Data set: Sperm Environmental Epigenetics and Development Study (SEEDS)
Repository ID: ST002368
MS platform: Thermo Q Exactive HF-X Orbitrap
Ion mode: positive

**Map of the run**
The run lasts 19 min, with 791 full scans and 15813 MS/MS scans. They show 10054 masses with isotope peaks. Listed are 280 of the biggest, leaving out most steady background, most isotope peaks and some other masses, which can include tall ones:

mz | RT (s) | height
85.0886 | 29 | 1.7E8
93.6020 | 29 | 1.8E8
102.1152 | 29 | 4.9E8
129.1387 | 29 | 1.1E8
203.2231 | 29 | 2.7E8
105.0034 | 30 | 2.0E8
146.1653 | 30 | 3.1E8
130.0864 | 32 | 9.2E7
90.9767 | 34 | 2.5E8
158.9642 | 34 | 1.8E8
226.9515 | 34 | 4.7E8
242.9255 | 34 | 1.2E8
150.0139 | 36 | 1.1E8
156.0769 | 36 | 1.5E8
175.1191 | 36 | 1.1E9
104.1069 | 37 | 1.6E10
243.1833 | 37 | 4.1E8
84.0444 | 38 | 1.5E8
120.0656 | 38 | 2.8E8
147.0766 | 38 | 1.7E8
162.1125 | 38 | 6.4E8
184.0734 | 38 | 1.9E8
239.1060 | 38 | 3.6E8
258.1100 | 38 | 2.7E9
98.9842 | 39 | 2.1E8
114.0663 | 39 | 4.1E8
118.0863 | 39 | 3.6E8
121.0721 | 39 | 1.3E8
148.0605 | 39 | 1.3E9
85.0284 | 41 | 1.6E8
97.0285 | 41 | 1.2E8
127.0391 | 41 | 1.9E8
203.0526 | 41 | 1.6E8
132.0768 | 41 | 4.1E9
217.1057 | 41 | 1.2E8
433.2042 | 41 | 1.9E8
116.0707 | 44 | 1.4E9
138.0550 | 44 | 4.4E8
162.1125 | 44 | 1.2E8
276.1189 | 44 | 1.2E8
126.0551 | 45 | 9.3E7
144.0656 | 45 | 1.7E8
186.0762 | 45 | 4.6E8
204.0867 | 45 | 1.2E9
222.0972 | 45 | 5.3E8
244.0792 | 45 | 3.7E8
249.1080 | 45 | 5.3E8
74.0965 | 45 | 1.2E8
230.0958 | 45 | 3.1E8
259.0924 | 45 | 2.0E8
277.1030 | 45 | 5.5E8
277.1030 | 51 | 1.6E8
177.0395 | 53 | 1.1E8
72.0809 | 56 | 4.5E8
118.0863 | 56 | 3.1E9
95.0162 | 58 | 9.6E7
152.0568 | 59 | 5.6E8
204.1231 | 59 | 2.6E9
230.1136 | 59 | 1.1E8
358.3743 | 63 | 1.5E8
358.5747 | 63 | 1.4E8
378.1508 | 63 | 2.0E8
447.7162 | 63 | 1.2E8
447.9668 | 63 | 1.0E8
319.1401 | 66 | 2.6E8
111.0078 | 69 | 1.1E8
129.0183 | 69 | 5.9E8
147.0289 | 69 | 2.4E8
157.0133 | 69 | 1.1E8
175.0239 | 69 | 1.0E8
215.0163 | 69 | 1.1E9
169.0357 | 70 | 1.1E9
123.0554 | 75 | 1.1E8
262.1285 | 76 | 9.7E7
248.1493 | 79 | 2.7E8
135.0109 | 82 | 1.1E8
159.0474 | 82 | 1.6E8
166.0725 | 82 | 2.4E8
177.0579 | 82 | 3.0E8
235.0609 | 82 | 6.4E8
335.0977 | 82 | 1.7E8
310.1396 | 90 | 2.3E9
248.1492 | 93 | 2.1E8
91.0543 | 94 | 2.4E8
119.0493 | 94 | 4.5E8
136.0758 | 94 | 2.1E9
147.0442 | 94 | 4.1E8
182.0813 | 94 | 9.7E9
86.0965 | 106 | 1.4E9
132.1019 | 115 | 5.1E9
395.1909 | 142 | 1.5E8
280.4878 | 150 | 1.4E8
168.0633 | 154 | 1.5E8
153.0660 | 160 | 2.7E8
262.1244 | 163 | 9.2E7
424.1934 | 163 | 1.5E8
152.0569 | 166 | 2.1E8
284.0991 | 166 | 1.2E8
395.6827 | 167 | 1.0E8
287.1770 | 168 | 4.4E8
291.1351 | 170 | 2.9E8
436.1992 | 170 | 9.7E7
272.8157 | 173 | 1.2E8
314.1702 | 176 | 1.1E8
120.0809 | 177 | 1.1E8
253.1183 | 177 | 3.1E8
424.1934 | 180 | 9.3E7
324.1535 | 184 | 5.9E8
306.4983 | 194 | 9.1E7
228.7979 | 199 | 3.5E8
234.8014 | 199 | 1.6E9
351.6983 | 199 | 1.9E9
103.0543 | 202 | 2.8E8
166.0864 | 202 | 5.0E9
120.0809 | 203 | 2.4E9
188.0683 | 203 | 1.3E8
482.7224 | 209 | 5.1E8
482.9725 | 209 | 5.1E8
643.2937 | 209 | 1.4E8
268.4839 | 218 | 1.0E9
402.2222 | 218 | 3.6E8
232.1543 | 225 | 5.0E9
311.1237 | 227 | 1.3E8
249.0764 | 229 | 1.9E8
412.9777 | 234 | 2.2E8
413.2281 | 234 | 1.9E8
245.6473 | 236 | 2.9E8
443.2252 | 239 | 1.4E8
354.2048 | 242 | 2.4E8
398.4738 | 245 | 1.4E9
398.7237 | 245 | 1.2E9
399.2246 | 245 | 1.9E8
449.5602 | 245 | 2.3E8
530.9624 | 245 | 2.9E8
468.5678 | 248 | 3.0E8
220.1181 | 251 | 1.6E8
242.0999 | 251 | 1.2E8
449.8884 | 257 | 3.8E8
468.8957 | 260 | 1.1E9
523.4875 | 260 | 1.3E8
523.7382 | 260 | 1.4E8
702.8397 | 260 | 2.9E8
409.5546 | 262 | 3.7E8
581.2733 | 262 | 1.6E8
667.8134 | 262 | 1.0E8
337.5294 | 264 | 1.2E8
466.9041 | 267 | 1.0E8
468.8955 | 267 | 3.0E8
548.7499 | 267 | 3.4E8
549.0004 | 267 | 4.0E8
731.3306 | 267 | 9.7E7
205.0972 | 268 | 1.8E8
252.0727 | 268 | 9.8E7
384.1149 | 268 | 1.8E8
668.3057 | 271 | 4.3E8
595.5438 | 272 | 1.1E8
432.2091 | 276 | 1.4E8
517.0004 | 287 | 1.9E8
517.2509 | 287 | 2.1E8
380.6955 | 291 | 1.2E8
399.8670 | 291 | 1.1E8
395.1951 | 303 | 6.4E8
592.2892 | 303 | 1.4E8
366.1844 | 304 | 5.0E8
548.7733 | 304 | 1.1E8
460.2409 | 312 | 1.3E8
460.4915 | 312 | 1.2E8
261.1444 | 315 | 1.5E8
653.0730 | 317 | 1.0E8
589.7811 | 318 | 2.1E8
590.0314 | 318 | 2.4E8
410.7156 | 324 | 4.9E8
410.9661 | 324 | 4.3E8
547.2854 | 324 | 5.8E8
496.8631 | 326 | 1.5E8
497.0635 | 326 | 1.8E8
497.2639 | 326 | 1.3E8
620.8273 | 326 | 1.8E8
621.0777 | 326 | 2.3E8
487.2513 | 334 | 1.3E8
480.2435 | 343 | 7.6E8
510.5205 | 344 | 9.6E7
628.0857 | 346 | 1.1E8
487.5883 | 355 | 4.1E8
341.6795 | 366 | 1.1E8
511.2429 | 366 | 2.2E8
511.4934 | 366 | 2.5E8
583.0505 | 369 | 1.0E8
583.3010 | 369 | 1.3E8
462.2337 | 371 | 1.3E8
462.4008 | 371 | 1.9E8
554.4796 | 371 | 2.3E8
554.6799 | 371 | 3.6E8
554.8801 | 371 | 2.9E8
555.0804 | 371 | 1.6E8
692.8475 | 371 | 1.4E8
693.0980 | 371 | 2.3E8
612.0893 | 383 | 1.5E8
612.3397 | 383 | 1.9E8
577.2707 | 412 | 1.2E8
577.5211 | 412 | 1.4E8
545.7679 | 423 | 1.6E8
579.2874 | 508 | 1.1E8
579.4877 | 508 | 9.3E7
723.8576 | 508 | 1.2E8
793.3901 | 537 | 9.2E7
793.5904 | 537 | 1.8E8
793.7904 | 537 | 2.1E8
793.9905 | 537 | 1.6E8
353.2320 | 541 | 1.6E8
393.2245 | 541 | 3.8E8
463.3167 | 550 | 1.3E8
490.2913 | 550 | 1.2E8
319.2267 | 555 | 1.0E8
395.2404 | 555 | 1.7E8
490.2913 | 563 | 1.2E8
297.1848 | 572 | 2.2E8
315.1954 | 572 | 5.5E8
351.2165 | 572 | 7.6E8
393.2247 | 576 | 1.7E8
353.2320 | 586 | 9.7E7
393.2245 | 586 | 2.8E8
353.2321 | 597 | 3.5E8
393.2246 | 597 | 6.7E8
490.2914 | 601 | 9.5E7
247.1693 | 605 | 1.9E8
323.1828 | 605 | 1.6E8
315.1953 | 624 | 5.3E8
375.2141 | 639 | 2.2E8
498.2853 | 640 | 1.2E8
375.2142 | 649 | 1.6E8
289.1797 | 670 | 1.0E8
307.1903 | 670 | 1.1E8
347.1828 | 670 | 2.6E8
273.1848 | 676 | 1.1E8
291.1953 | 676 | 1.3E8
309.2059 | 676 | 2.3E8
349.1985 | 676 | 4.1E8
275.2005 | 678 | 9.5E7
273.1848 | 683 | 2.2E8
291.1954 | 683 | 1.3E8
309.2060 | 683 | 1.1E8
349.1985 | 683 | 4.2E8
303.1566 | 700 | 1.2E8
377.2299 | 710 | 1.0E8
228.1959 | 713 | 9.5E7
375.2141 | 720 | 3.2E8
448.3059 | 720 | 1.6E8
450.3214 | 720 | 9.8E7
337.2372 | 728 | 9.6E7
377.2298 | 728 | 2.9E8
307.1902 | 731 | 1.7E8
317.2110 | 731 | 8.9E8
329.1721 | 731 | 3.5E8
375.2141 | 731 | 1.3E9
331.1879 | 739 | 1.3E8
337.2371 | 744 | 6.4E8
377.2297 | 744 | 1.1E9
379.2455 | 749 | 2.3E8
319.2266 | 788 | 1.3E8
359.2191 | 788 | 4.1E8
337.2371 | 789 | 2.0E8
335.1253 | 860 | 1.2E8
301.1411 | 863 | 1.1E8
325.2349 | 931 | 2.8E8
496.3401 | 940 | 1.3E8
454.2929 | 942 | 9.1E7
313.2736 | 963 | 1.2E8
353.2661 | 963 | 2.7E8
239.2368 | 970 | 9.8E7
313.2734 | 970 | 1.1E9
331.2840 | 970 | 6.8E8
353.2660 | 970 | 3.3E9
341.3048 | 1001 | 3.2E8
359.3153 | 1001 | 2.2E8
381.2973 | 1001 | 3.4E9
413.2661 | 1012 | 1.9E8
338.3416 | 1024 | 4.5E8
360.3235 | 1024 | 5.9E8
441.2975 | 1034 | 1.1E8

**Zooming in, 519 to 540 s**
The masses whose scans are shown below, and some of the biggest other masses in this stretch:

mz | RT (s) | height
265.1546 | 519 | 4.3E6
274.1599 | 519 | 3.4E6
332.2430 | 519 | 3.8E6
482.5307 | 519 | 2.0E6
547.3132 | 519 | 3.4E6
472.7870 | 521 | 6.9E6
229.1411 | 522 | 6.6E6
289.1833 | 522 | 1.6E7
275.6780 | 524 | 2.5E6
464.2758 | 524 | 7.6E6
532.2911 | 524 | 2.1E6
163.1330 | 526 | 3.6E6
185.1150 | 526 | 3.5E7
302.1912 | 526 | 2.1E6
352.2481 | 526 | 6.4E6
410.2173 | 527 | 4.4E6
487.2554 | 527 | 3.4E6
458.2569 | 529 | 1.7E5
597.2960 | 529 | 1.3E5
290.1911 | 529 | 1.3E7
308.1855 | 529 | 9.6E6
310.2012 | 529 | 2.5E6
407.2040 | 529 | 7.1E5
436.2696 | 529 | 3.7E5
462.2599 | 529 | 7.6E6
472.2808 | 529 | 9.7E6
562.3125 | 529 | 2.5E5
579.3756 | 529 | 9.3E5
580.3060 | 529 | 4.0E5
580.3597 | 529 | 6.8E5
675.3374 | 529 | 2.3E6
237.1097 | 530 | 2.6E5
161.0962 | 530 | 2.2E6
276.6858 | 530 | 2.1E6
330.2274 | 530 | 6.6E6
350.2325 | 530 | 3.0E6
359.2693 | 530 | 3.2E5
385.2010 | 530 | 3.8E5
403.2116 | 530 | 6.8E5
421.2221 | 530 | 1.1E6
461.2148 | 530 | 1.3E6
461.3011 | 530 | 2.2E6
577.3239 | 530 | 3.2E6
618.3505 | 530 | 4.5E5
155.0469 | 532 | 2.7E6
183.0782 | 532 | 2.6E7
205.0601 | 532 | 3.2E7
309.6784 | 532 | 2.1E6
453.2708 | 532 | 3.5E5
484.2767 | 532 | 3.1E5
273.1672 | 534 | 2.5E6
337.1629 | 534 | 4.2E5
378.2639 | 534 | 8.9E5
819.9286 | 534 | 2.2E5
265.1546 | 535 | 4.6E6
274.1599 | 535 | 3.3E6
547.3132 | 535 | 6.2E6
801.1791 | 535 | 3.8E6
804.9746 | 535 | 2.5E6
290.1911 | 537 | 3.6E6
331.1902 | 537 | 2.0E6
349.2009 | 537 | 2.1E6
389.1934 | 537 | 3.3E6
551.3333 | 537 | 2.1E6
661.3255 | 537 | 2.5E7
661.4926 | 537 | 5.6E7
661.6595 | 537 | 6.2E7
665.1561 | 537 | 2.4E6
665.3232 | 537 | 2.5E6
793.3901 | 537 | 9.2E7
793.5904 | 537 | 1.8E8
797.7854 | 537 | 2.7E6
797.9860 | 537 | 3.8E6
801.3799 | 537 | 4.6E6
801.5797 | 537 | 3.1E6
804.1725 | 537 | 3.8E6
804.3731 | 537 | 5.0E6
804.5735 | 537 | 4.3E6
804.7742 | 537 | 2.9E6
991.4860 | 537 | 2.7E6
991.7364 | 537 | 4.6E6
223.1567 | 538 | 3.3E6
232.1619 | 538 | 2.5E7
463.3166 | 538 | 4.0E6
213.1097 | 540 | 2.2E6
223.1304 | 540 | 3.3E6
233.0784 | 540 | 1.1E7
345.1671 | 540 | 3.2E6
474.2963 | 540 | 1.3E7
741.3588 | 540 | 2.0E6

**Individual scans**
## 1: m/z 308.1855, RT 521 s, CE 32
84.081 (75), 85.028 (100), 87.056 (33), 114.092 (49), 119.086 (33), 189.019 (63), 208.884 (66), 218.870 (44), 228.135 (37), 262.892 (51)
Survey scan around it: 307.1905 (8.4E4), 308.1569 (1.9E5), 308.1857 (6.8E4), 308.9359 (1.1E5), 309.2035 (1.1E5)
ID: Tentative composition C17H26NO4+. The spectrum may be mixed.

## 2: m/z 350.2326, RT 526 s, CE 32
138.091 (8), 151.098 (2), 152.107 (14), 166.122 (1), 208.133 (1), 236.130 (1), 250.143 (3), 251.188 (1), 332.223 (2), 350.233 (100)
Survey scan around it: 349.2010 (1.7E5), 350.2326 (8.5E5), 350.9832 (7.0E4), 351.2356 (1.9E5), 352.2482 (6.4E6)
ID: Composition C20H32NO4+; not identified further. Confidence 0.99.
Peaks: 138.091 C8H12NO+; 151.098 C9H13NO+•; 152.107 C9H14NO+ (loss of C11H18O3); 166.122 C10H16NO+ (loss of C10H16O3); 208.133 C12H18NO2+ (loss of C8H14O2); 332.223 C20H30NO3+ (loss of H2O); 350.233 C20H32NO4+ precursor

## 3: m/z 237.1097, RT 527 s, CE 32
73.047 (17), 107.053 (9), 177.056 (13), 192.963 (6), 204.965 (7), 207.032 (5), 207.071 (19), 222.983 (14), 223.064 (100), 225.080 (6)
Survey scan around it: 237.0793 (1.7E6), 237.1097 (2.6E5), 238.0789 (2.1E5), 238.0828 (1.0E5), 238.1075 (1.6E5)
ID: Reads as siloxane background ion. Confidence 0.95. The spectrum may be mixed.

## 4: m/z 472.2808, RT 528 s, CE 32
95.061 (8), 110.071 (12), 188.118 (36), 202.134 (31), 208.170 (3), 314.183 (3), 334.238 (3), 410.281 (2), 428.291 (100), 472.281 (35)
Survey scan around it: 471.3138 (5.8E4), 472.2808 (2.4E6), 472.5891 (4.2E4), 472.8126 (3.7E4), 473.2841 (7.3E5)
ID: Tentative composition C26H38N3O5+. Confidence 0.66.
Peaks: 95.061 C5H7N2+; 110.071 C5H8N3+; 188.118 C11H14N3+; 202.134 C12H16N3+; 428.291 C25H38N3O3+ (loss of CO2); 472.281 C26H38N3O5+ precursor

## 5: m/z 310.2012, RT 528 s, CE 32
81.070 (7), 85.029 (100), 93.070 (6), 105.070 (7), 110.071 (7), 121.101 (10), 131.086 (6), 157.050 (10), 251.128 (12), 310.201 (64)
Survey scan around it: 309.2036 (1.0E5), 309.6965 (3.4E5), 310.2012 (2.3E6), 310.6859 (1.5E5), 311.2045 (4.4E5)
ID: Lipid: CAR 10:3 (C17H27NO4, [M+H]+).
Peaks: 81.070 C6H9+; 85.029 C4H5O2+; 93.070 C7H9+; 105.070 C8H9+; 121.101 C9H13+ (loss of C8H15NO4); 131.086 C10H11+ (loss of C7H17NO4); 157.050 C7H9O4+ (loss of C10H19N); 251.128 C14H19O4+ (loss of C3H9N); 310.201 C17H28NO4+ precursor

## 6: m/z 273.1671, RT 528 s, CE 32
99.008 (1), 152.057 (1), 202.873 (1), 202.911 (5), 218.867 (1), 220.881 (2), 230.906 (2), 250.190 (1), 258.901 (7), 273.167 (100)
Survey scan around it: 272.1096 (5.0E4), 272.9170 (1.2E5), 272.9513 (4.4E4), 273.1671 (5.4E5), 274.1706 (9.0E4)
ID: Reads as inorganic or metal-containing ion. Confidence 0.80.

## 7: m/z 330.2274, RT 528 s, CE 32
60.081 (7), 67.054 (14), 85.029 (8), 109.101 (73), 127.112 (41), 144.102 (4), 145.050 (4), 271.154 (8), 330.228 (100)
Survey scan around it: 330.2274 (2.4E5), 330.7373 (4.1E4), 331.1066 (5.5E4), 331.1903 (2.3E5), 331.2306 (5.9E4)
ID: Composition C17H32NO5+; not identified further. Confidence 1.00.
Peaks: 60.081 C3H10N+; 67.054 C5H7+; 85.029 C4H5O2+; 109.101 C8H13+; 127.112 C8H15O+; 144.102 C7H14NO2+ (loss of C10H18O3); 145.050 C6H9O4+ (loss of C11H23NO); 271.154 C14H23O5+ (loss of C3H9N); 330.228 C17H32NO5+ precursor

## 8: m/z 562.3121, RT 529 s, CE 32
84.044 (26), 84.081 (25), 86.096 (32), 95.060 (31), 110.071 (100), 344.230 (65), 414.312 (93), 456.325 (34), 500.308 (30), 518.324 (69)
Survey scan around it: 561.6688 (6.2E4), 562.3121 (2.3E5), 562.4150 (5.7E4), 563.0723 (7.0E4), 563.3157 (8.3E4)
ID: Small ions: 110.071 C5H8N3+, 95.060 C5H7N2+, 86.096 C5H12N+, 84.081 C5H10N+, 84.044 C4H6NO+. Commonly read as 110.071 (histidine immonium), 86.096 (leucine or isoleucine immonium), 84.081 (lysine or pipecolate immonium), though other structures fit.

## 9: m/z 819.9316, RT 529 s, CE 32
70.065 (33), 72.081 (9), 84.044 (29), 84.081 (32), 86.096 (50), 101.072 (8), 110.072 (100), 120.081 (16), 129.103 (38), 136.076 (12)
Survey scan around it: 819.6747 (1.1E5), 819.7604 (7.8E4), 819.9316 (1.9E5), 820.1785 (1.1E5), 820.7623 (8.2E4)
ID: Small ions: 136.076 C8H10NO+, 129.103 C6H13N2O+, 120.081 C8H10N+, 110.072 C5H8N3+, 86.096 C5H12N+, 84.081 C5H10N+, 84.044 C4H6NO+, 72.081 C4H10N+, 70.065 C4H8N+. Commonly read as 120.081 (phenylalanine immonium), 110.072 (histidine immonium), 86.096 (leucine or isoleucine immonium), though other structures fit. The spectrum may be mixed.

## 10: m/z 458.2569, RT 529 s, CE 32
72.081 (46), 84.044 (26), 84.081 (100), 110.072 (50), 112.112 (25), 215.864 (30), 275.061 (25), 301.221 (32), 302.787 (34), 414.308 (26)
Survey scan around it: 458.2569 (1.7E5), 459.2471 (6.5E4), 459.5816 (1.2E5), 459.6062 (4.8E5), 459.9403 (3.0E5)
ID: Small ions: 112.112 C7H14N+, 110.072 C5H8N3+, 84.081 C5H10N+, 84.044 C4H6NO+, 72.081 C4H10N+. Commonly read as 110.072 (histidine immonium), 84.081 (lysine or pipecolate immonium), 84.044 (glutamate or glutamine fragment), though other structures fit.

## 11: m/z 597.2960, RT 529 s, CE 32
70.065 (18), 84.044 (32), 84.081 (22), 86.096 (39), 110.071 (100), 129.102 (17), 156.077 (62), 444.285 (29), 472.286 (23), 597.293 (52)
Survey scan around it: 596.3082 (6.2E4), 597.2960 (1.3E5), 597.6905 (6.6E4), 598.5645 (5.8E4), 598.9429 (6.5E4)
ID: Small ions: 156.077 C6H10N3O2+, 129.102 C6H13N2O+, 110.071 C5H8N3+, 86.096 C5H12N+, 84.081 C5H10N+, 84.044 C4H6NO+, 70.065 C4H8N+. Commonly read as 110.071 (histidine immonium), 86.096 (leucine or isoleucine immonium), 84.081 (lysine or pipecolate immonium), though other structures fit.

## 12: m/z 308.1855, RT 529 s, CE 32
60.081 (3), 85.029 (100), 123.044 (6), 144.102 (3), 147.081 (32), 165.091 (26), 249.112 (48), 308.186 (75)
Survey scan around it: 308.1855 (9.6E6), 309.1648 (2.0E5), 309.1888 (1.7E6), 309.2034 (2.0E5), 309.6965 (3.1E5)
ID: Composition C17H26NO4+; not identified further. Confidence 1.00.
Peaks: 85.029 C4H5O2+; 123.044 C7H7O2+ (loss of C10H19NO2); 147.081 C10H11O+ (loss of C7H15NO3); 165.091 C10H13O2+ (loss of C7H13NO2); 249.112 C14H17O4+ (loss of C3H9N); 308.186 C17H26NO4+ precursor

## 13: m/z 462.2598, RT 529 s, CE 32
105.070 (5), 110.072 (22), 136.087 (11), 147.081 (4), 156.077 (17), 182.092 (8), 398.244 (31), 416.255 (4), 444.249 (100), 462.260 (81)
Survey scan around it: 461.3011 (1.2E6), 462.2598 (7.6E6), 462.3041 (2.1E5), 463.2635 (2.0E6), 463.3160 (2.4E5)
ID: Ion C24H36N3O6+, likely [M+H]+ of C24H35N3O6; structure open. Confidence 0.85.
Candidates for C24H35N3O6 [M+H]+, with the chance of each: CCCCCC(O)C=CC1C(O)CC(=O)C1CC=CCC(=O)NC(Cc1cnc[nH]1)C(=O)O (in silico), p=0.14; not listed, p=0.86
Peaks: 105.070 C8H9+; 110.072 C5H8N3+; 136.087 C7H10N3+; 156.077 C6H10N3O2+; 182.092 C8H12N3O2+; 398.244 C23H32N3O3+ (loss of CH2O2 + H2O); 444.249 C24H34N3O5+ (loss of H2O); 462.260 C24H36N3O6+ precursor

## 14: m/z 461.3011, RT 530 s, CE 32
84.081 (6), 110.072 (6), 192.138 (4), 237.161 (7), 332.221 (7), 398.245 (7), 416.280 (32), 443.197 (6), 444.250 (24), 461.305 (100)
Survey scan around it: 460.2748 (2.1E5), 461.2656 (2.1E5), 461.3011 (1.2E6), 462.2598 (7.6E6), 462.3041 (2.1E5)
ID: Neutral losses: CH3NO to 416.280. Small ions: 110.072 C5H8N3+, 84.081 C5H10N+. Commonly read as 110.072 (histidine immonium), 84.081 (lysine or pipecolate immonium), though other structures fit.

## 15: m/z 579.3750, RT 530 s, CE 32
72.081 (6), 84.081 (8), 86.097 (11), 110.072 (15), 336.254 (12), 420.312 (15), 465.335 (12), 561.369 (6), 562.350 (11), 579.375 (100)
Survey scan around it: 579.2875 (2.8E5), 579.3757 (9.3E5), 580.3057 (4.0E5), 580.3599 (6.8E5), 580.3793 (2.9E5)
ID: Neutral losses: NH3 to 562.350. Formula candidates: C30H51N4O7+ 0.65. Assuming C30H51N4O7+: assigned ions: 562.350 C30H48N3O7+, 420.312 C25H42NO4+, 336.254 C20H34NO3+, 110.072 C5H8N3+, 86.097 C5H12N+, 84.081 C5H10N+, 72.081 C4H10N+. The spectrum may be mixed.

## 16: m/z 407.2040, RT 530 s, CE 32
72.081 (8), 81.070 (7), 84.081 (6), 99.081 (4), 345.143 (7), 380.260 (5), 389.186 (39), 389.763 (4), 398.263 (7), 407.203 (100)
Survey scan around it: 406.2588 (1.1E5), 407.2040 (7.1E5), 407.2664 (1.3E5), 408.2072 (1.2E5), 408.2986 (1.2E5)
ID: Small ions: 84.081 C5H10N+, 81.070 C6H9+, 72.081 C4H10N+. Commonly read as 84.081 (lysine or pipecolate immonium), though other structures fit.

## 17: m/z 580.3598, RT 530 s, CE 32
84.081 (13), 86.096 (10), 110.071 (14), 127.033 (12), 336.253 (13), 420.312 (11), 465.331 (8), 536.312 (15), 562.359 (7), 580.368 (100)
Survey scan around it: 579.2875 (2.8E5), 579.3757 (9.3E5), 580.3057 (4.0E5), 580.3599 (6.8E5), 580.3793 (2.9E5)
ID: Small ions: 110.071 C5H8N3+, 86.096 C5H12N+, 84.081 C5H10N+. Commonly read as 110.071 (histidine immonium), 86.096 (leucine or isoleucine immonium), 84.081 (lysine or pipecolate immonium), though other structures fit. The spectrum may be mixed.

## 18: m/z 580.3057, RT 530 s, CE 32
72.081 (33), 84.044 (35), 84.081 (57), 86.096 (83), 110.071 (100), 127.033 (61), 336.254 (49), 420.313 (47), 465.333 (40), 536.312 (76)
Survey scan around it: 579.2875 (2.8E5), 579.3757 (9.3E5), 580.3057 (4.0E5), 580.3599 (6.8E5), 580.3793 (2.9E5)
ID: Small ions: 110.071 C5H8N3+, 86.096 C5H12N+, 84.081 C5H10N+, 84.044 C4H6NO+, 72.081 C4H10N+. Commonly read as 110.071 (histidine immonium), 86.096 (leucine or isoleucine immonium), 84.081 (lysine or pipecolate immonium), though other structures fit. The spectrum may be mixed.

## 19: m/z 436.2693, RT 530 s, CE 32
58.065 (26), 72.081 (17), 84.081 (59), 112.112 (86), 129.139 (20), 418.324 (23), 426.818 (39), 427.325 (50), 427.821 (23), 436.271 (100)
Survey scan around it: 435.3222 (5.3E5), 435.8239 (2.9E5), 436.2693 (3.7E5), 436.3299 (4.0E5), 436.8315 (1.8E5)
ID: Tentative composition C24H38NO6+. Confidence 0.71. The spectrum may be mixed.
Peaks: 58.065 C3H8N+; 72.081 C4H10N+; 84.081 C5H10N+; 112.112 C7H14N+; 436.271 C24H38NO6+ precursor

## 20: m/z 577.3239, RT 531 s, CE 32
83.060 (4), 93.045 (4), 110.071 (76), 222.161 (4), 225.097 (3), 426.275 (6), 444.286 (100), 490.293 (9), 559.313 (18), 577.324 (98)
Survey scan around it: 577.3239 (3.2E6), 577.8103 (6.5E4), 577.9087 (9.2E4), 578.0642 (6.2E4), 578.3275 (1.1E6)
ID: Neutral losses: H2O to 559.313. Formula candidates: C29H45N4O8+ 0.62. The first would be C29H44N4O8 as [M+H]+. Assuming C29H45N4O8+: peaks explained: 559.313 C29H43N4O7+, 490.293 C26H40N3O6+, 444.286 C25H38N3O4+, 426.275 C25H36N3O3+, 222.161 C12H20N3O+, 110.071 C5H8N3+, 83.060 C4H7N2+.

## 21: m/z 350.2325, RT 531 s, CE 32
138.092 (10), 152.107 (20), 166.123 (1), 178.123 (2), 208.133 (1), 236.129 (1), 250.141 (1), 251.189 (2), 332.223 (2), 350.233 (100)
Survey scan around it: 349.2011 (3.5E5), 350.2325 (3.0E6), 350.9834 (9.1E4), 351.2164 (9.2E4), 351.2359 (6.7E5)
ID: Composition C20H32NO4+; not identified further. Confidence 0.99.
Peaks: 138.092 C8H12NO+; 152.107 C9H14NO+ (loss of C11H18O3); 166.123 C10H16NO+ (loss of C10H16O3); 178.123 C11H16NO+ (loss of C9H16O3); 208.133 C12H18NO2+ (loss of C8H14O2); 236.129 C13H18NO3+ (loss of C7H14O); 332.223 C20H30NO3+ (loss of H2O); 350.233 C20H32NO4+ precursor

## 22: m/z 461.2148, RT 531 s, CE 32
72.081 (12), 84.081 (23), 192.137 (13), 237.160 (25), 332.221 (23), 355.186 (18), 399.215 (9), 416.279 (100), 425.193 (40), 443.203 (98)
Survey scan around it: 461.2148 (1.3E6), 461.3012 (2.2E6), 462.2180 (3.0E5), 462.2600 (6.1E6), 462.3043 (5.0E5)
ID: Neutral losses: 2 H2O to 425.193. Small ions: 84.081 C5H10N+, 72.081 C4H10N+. Commonly read as 84.081 (lysine or pipecolate immonium), though other structures fit. The spectrum may be mixed.

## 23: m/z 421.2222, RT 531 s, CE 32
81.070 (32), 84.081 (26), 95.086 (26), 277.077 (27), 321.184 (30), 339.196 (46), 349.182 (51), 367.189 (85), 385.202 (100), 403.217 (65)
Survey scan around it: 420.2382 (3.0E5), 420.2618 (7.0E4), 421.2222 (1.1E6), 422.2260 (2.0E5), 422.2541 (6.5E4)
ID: Neutral losses: 2 H2O to 385.202. Small ions: 95.086 C7H11+, 84.081 C5H10N+, 81.070 C6H9+. Commonly read as 84.081 (lysine or pipecolate immonium), though other structures fit.

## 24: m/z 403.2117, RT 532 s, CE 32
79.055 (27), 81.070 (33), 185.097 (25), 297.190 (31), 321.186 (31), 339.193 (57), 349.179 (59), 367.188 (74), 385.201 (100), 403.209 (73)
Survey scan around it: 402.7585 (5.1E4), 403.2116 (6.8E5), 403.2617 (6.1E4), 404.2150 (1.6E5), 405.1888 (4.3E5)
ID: Neutral losses: H2O to 385.201, 3 H2O to 349.179. Small ions: 81.070 C6H9+, 79.055 C6H7+.

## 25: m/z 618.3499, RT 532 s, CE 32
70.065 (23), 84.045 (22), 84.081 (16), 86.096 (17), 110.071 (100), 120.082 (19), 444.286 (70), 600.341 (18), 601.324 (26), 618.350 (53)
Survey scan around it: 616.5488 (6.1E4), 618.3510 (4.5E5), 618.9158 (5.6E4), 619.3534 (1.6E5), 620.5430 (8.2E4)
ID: Tentative composition C31H48N5O8+. Confidence 0.51.
Peaks: 70.065 C4H8N+; 84.045 C4H6NO+; 84.081 C5H10N+; 86.096 C5H12N+; 110.071 C5H8N3+; 120.082 C8H10N+; 444.286 C25H38N3O4+ (loss of C6H10N2O4); 600.341 C31H46N5O7+ (loss of H2O); 601.324 C31H45N4O8+ (loss of NH3); 618.350 C31H48N5O8+ precursor

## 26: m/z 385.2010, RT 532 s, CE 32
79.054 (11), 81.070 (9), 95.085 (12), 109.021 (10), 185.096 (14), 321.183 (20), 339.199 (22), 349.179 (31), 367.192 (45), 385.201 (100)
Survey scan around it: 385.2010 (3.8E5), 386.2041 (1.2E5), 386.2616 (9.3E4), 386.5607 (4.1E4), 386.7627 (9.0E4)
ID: Composition C23H29O5+; not identified further. Another ion of the same compound would help confirm this.

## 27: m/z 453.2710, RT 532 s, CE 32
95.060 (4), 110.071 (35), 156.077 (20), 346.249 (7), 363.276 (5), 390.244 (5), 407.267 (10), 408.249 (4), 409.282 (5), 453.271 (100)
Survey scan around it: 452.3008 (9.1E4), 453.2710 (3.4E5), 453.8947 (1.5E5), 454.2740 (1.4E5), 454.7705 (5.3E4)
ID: Ion C22H37N4O6+, likely [M+H]+ of C22H36N4O6; structure open. Confidence 0.96. Class: Carboxylic acids and derivatives.
Peaks: 95.060 C5H7N2+; 110.071 C5H8N3+; 156.077 C6H10N3O2+; 346.249 C20H32N3O2+ (loss of C2H5NO4); 363.276 C20H35N4O2+ (loss of C2H2O4); 407.267 C21H35N4O4+ (loss of CH2O2); 408.249 C21H34N3O5+ (loss of CH3NO); 409.282 C21H37N4O4+ (loss of CO2); 453.271 C22H37N4O6+ precursor

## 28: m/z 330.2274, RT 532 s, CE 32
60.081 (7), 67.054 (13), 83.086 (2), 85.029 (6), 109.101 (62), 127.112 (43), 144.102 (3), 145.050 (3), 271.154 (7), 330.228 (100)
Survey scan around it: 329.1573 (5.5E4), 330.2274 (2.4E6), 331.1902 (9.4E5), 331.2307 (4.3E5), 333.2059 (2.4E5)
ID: Ion C17H32NO5+, likely [M+H]+ of C17H31NO5; structure open. Confidence 0.90.
Peaks: 60.081 C3H10N+; 67.054 C5H7+; 85.029 C4H5O2+; 109.101 C8H13+; 127.112 C8H15O+; 144.102 C7H14NO2+ (loss of C10H18O3); 145.050 C6H9O4+ (loss of C11H23NO); 271.154 C14H23O5+ (loss of C3H9N); 330.228 C17H32NO5+ precursor

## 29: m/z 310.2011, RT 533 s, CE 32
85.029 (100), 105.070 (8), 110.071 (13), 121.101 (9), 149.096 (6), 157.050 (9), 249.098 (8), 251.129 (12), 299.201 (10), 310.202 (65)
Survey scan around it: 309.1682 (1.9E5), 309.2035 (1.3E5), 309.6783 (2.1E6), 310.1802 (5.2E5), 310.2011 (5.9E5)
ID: Composition C17H28NO4+; not identified further. Confidence 0.98. Class: Fatty Acyls.
Peaks: 85.029 C4H5O2+; 105.070 C8H9+; 121.101 C9H13+ (loss of C8H15NO4); 149.096 C10H13O+ (loss of C7H15NO3); 157.050 C7H9O4+ (loss of C10H19N); 251.129 C14H19O4+ (loss of C3H9N); 310.202 C17H28NO4+ precursor

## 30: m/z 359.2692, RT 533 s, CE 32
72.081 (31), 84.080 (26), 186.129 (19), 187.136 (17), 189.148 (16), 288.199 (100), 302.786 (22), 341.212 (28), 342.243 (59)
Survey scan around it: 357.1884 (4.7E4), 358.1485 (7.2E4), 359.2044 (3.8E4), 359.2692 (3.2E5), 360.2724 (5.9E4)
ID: Neutral losses: NH3 to 342.243. Small ions: 72.081 C4H10N+.

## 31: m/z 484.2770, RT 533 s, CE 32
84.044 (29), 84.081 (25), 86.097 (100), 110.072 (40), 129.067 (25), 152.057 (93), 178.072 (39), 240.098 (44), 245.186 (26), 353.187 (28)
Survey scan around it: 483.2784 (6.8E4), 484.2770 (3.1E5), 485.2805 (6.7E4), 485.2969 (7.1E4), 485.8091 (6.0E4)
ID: Tentative composition C22H38N5O7+. Confidence 0.61.
Peaks: 84.044 C4H6NO+; 84.081 C5H10N+; 86.097 C5H12N+; 110.072 C5H8N3+; 152.057 C5H6N5O+; 240.098 C10H14N3O4+; 245.186 C12H25N2O3+; 353.187 C21H25N2O3+

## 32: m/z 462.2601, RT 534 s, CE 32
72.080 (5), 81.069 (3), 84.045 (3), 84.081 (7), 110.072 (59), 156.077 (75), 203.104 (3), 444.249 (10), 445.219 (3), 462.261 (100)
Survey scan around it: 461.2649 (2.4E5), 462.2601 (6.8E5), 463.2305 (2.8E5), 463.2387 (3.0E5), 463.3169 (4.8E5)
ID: Tentative composition C24H36N3O6+. Confidence 0.68.
Peaks: 72.080 C4H10N+; 84.045 C4H6NO+; 84.081 C5H10N+; 110.072 C5H8N3+; 156.077 C6H10N3O2+; 203.104 C8H15N2O4+; 444.249 C24H34N3O5+ (loss of H2O); 462.261 C24H36N3O6+ precursor

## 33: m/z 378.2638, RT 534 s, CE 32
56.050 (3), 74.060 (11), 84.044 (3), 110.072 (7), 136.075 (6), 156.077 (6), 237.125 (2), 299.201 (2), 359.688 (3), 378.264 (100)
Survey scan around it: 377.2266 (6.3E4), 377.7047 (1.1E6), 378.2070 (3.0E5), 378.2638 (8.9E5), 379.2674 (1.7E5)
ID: Composition C22H36NO4+; not identified further. Confidence 0.93.
Peaks: 56.050 C3H6N+; 74.060 C3H8NO+; 84.044 C4H6NO+; 136.075 C8H10NO+; 299.201 C20H27O2+; 378.264 C22H36NO4+ precursor

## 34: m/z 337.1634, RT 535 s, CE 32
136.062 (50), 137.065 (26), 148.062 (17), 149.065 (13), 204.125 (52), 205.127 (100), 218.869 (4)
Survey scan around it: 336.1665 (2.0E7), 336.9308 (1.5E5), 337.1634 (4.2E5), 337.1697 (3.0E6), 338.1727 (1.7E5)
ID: Small ions: 148.062 C6H6N5+, 136.062 C5H6N5+. Commonly read as 136.062 (protonated adenine), though other structures fit. The spectrum may be mixed.

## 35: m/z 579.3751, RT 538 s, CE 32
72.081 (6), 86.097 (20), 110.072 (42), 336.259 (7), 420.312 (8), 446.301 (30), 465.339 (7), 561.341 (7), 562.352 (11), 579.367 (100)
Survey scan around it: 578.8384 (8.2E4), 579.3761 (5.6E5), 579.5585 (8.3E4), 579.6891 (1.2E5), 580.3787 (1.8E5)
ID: Small ions: 110.072 C5H8N3+, 86.097 C5H12N+, 72.081 C4H10N+. Commonly read as 110.072 (histidine immonium), 86.097 (leucine or isoleucine immonium), though other structures fit.

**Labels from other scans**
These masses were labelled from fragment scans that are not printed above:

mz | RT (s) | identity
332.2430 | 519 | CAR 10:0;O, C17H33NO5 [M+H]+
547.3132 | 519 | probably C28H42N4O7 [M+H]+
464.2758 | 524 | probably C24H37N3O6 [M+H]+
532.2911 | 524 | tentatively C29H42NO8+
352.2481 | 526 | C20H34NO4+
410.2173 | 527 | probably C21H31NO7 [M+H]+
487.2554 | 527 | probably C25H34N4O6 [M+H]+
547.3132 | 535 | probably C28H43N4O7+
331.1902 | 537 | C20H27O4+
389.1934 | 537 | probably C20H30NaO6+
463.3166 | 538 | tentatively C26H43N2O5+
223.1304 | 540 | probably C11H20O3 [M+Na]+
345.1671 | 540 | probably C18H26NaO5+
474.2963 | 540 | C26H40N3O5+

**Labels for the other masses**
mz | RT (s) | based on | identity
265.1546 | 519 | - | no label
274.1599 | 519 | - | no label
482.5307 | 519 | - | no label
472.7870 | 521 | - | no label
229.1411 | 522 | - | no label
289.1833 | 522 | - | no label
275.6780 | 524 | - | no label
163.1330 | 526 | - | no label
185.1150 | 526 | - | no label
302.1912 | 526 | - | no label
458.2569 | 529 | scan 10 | no label
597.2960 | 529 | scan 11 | no label
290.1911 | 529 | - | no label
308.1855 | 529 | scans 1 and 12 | tentatively C17H26NO4+ (the spectrum may be mixed)
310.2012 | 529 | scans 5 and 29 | CAR 10:3, C17H27NO4 [M+H]+
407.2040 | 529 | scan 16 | no label
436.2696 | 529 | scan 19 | tentatively C24H38NO6+ (the spectrum may be mixed)
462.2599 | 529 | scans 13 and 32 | probably C24H35N3O6 [M+H]+
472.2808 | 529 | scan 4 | tentatively C26H38N3O5+
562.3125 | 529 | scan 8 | no label
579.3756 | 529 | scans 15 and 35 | no label
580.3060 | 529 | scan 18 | no label
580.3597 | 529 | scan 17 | no label
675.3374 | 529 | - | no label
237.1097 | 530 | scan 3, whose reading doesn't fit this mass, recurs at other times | no label (perhaps background, or a peak's tail)
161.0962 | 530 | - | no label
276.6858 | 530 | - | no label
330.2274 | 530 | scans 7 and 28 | probably C17H31NO5 [M+H]+
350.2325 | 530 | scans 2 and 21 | C20H32NO4+
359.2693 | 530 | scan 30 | no label
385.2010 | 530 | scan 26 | probably C23H29O5+
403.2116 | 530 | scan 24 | no label
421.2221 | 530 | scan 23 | no label
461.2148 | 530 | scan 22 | no label
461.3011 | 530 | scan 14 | no label
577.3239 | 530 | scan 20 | no label
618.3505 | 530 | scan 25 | tentatively C31H48N5O8+
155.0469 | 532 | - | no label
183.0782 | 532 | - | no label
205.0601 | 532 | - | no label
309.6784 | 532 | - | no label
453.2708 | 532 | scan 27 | probably C22H36N4O6 [M+H]+
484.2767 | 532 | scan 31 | tentatively C22H38N5O7+
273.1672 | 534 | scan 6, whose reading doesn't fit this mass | no label
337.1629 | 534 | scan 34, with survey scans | probably an isotope peak of 336.1665
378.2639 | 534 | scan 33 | C22H36NO4+
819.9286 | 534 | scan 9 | no label
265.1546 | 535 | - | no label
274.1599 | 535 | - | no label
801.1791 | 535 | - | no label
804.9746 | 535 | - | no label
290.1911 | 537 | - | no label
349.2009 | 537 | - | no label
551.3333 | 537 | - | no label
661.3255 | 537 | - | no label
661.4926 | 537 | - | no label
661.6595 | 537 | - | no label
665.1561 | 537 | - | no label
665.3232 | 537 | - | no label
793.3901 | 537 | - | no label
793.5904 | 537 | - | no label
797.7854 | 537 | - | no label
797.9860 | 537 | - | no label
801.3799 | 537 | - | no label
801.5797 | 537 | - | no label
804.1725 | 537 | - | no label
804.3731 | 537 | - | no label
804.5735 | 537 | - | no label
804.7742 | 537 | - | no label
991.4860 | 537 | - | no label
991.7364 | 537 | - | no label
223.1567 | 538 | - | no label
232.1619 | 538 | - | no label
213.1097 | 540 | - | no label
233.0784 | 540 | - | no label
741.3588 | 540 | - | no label